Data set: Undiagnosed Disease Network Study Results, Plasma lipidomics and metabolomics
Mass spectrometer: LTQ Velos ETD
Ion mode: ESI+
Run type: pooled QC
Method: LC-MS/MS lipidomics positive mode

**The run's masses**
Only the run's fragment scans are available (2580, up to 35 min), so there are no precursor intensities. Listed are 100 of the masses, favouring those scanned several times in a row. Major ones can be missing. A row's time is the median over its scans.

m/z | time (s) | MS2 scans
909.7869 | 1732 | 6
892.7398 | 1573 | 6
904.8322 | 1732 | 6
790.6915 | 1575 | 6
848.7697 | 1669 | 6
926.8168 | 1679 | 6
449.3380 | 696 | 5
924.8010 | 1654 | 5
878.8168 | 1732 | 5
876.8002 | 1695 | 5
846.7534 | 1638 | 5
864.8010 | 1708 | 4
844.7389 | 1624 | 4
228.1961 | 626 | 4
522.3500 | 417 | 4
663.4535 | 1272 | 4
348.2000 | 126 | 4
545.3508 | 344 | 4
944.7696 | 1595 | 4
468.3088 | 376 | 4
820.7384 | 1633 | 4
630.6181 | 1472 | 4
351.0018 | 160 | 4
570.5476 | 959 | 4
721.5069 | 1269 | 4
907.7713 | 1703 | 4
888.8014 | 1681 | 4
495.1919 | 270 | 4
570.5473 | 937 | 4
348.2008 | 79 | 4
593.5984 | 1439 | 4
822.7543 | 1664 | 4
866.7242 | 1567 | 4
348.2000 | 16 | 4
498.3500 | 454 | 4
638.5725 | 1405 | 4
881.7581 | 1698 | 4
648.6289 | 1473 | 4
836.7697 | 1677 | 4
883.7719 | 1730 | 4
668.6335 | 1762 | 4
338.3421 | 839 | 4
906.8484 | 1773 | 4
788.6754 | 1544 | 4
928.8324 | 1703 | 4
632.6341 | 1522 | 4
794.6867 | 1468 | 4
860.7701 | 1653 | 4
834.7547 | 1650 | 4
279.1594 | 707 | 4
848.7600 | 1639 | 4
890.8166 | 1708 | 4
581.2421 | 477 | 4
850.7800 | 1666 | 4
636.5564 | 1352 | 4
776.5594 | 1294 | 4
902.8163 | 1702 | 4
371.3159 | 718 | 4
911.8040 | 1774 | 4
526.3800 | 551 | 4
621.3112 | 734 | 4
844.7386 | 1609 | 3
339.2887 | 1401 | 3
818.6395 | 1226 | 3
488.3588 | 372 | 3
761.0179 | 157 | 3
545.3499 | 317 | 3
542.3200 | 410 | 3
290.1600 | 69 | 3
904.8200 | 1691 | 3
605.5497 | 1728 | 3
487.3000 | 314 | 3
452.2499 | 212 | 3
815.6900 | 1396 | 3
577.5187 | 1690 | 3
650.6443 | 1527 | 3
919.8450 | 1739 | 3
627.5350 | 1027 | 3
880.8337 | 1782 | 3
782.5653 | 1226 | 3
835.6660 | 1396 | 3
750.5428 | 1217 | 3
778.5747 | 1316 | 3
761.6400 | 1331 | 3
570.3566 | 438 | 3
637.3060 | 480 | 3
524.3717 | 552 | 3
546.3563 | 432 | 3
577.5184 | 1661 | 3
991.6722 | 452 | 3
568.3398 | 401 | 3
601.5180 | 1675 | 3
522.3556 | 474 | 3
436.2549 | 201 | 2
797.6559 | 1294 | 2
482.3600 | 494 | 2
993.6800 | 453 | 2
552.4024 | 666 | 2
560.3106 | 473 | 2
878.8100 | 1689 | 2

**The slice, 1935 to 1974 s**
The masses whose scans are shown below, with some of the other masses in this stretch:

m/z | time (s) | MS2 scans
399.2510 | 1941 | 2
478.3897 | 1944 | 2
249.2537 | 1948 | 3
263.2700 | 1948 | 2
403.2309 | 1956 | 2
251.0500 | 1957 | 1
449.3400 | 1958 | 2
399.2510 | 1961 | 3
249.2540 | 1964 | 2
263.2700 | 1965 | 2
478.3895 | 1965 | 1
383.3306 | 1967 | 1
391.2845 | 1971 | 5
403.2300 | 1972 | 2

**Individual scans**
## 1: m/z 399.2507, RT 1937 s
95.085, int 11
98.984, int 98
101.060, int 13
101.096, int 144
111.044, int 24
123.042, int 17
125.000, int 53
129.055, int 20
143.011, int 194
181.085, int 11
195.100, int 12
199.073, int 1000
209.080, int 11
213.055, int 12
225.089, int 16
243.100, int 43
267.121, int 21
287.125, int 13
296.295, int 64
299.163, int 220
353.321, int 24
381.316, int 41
Tentative: Tri(butoxyethyl)phosphate (C18H39O7P, [M+H]+), CCCCOCCOP(=O)(OCCOCCCC)OCCOCCCC, or a close isomer. Compound class: Organic acids and derivatives / Organic phosphoric acids and derivatives.
Annotated peaks: 98.984: H4O4P+; 101.096: C6H13O+; 125.000: C2H6O4P+; 143.011: C2H8O5P+; 199.073: C6H16O5P+; 225.089: C8H18O5P+; 243.100: C8H20O6P+; 299.163: C12H28O6P+

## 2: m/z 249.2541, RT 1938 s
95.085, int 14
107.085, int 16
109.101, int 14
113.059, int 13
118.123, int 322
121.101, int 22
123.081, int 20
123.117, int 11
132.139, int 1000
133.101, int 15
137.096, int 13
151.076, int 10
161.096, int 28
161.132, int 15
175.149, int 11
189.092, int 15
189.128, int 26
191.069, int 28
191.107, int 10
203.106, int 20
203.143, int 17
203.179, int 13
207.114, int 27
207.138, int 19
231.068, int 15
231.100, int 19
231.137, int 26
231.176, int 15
Small ions: 132.139 C7H18NO+, 118.123 C6H16NO+.

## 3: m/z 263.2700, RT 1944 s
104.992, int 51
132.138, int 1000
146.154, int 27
Best ion formula, uncertain: C14H35N2O2+. Confidence 0.74.
Annotated peaks: 132.138: C7H18NO+

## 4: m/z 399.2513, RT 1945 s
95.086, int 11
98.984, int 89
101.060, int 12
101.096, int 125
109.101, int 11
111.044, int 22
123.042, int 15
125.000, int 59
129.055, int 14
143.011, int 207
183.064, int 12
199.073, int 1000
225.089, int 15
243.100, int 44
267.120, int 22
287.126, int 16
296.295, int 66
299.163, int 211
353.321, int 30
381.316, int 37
[M+H]+ of C18H39O7P. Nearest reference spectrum Tri(butoxyethyl)phosphate, CCCCOCCOP(=O)(OCCOCCCC)OCCOCCCC; the fit is partial, so an isomer is as likely. Compound class: Organic acids and derivatives > Organic phosphoric acids and derivatives.
Annotated peaks: 98.984: H4O4P+; 101.096: C6H13O+; 125.000: C2H6O4P+; 143.011: C2H8O5P+; 199.073: C6H16O5P+; 225.089: C8H18O5P+; 243.100: C8H20O6P+; 299.163: C12H28O6P+

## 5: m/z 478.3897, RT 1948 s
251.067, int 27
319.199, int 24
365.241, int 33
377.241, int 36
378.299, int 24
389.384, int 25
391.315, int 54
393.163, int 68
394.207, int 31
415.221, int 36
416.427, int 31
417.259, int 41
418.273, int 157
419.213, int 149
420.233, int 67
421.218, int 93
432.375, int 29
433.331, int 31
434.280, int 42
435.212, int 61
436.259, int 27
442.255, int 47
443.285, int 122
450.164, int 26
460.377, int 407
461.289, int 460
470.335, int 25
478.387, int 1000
Best ion formula, uncertain: C29H52NO4+.

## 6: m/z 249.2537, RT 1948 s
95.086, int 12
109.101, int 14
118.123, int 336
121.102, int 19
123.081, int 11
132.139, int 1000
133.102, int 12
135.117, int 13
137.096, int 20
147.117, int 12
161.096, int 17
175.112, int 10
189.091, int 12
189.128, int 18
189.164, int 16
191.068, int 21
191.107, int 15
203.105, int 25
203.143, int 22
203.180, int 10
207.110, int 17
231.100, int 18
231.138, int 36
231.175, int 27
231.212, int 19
Small ions: 132.139 C7H18NO+, 118.123 C6H16NO+.

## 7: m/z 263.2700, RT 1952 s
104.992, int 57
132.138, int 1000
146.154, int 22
Best ion formula, uncertain: C14H35N2O2+. Confidence 0.74.
Annotated peaks: 132.138: C7H18NO+

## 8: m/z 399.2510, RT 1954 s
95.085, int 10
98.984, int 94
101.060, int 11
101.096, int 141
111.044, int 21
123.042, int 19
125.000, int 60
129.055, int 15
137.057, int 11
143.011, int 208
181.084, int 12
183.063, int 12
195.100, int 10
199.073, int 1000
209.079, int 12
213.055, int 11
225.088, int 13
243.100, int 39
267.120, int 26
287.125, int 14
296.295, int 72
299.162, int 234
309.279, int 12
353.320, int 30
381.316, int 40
[M+H]+ of C18H39O7P. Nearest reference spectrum Tri(butoxyethyl)phosphate, CCCCOCCOP(=O)(OCCOCCCC)OCCOCCCC; the fit is partial, so an isomer is as likely. (Organic phosphoric acids and derivatives).
Annotated peaks: 98.984: H4O4P+; 101.096: C6H13O+; 125.000: C2H6O4P+; 143.011: C2H8O5P+; 199.073: C6H16O5P+; 225.088: C8H18O5P+; 243.100: C8H20O6P+; 299.162: C12H28O6P+

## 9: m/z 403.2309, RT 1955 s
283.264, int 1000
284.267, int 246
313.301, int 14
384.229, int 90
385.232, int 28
Best ion formula, uncertain: C20H35O8+. A better scan would help confirm this. Confidence 0.68.

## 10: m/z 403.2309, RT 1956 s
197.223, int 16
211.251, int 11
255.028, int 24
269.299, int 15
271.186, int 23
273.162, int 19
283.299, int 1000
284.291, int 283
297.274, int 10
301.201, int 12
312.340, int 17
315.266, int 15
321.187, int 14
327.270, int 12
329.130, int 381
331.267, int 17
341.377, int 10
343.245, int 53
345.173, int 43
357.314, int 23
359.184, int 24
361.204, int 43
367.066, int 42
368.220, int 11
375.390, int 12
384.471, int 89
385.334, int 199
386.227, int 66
Best ion formula, uncertain: C20H35O8+. A better scan would help confirm this. Some main peaks are unassigned, so the spectrum may be mixed.

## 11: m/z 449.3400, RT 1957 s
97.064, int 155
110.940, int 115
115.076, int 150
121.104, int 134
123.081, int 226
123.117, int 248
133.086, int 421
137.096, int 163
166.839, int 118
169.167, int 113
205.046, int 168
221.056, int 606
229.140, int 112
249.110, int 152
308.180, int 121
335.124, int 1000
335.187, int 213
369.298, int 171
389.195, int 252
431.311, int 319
Best ion formula, uncertain: C26H45N2O4+. A better scan would help confirm this.

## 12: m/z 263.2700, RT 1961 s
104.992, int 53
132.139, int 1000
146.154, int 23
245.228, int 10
Best ion formula, uncertain: C14H35N2O2+. Confidence 0.74.
Annotated peaks: 132.139: C7H18NO+

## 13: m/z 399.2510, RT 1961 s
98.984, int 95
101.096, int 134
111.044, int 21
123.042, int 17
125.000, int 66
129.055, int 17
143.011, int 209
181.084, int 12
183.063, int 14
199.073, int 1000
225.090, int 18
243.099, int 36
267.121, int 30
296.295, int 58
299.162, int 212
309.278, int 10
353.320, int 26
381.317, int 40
Tentative: Tri(butoxyethyl)phosphate (C18H39O7P, [M+H]+), CCCCOCCOP(=O)(OCCOCCCC)OCCOCCCC, or a close isomer. Compound class: Organic acids and derivatives / Organic phosphoric acids and derivatives.
Annotated peaks: 98.984: H4O4P+; 101.096: C6H13O+; 125.000: C2H6O4P+; 143.011: C2H8O5P+; 199.073: C6H16O5P+; 225.090: C8H18O5P+; 243.099: C8H20O6P+; 299.162: C12H28O6P+

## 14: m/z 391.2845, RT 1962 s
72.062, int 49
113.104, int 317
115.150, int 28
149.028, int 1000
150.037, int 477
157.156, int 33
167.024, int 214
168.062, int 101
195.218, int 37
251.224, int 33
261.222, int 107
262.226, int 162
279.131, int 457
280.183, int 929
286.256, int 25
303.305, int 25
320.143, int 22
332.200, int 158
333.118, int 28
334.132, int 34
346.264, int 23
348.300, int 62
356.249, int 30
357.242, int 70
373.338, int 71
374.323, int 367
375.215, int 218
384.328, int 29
Best ion formula, uncertain: C24H39O4+. Some main peaks are unassigned, so the spectrum may be mixed.

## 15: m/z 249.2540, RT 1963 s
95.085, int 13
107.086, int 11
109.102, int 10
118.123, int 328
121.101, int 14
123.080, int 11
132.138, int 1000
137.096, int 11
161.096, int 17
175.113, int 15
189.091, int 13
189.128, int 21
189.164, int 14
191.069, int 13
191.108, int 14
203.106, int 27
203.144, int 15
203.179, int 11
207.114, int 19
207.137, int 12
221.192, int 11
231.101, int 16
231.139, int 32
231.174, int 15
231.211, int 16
Small ions: 132.138 C7H18NO+, 118.123 C6H16NO+.

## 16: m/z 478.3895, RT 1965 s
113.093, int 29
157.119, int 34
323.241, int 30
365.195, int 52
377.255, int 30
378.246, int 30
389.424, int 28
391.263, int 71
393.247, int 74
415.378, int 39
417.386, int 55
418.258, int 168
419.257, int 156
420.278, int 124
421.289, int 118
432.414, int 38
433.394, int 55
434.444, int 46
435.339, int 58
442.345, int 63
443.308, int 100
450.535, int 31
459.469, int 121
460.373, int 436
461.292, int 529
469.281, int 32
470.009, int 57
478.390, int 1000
Best ion formula, uncertain: C29H52NO4+.

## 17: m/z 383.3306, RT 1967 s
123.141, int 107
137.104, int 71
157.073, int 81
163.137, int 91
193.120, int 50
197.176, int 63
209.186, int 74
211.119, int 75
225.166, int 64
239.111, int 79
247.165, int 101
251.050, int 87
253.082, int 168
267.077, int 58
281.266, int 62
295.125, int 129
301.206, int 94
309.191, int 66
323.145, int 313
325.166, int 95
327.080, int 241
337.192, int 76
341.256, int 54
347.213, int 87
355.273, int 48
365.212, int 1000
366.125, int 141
Best ion formula, uncertain: C27H43O+. A better scan would help confirm this.

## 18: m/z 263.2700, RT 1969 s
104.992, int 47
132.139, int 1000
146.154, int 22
Best ion formula, uncertain: C14H35N2O2+. Confidence 0.74.
Annotated peaks: 132.139: C7H18NO+

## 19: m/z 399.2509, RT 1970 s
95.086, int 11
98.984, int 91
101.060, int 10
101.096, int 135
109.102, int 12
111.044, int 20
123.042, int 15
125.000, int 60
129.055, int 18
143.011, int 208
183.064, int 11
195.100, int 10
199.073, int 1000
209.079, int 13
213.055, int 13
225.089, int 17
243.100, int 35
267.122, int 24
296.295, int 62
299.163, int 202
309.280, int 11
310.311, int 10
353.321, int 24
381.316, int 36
Level 3: C18H39O7P | [M+H]+ | Tri(butoxyethyl)phosphate or isomer | C(C)CCOCCOP(=O)(OCCOCCCC)OCCOCCCC. Belongs to Organic phosphoric acids and derivatives.
Annotated peaks: 98.984: H4O4P+; 101.096: C6H13O+; 125.000: C2H6O4P+; 143.011: C2H8O5P+; 199.073: C6H16O5P+; 225.089: C8H18O5P+; 243.100: C8H20O6P+; 299.163: C12H28O6P+

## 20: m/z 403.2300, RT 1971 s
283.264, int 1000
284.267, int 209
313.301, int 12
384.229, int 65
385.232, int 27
Candidate ion formulas, none certain: C24H35O3S+ 0.36.

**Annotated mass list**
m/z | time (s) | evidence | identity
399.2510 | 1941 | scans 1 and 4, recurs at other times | tentatively Tri(butoxyethyl)phosphate or an isomer, C18H39O7P [M+H]+, usually a lab contaminant (perhaps background, or a peak's tail)
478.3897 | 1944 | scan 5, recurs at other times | tentatively C29H52NO4+ (perhaps background, or a peak's tail)
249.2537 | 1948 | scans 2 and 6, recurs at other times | unassigned (perhaps background, or a peak's tail)
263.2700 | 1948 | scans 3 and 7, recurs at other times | tentatively C14H35N2O2+ (perhaps background, or a peak's tail)
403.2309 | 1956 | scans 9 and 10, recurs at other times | tentatively C20H35O8+ (perhaps background, or a peak's tail)
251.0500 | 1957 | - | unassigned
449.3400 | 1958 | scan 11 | tentatively C26H45N2O4+
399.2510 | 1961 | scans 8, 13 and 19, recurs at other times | tentatively Tri(butoxyethyl)phosphate or an isomer, C18H39O7P [M+H]+, usually a lab contaminant (perhaps background, or a peak's tail)
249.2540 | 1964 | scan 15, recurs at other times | unassigned (perhaps background, or a peak's tail)
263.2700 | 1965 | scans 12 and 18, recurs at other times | tentatively C14H35N2O2+ (perhaps background, or a peak's tail)
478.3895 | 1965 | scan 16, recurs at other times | tentatively C29H52NO4+ (perhaps background, or a peak's tail)
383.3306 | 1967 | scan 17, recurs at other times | tentatively C27H43O+ (perhaps background, or a peak's tail)
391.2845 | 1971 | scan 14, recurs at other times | tentatively C24H39O4+ (the spectrum may be mixed) (perhaps background, or a peak's tail)
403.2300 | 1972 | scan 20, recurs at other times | unassigned (perhaps background, or a peak's tail)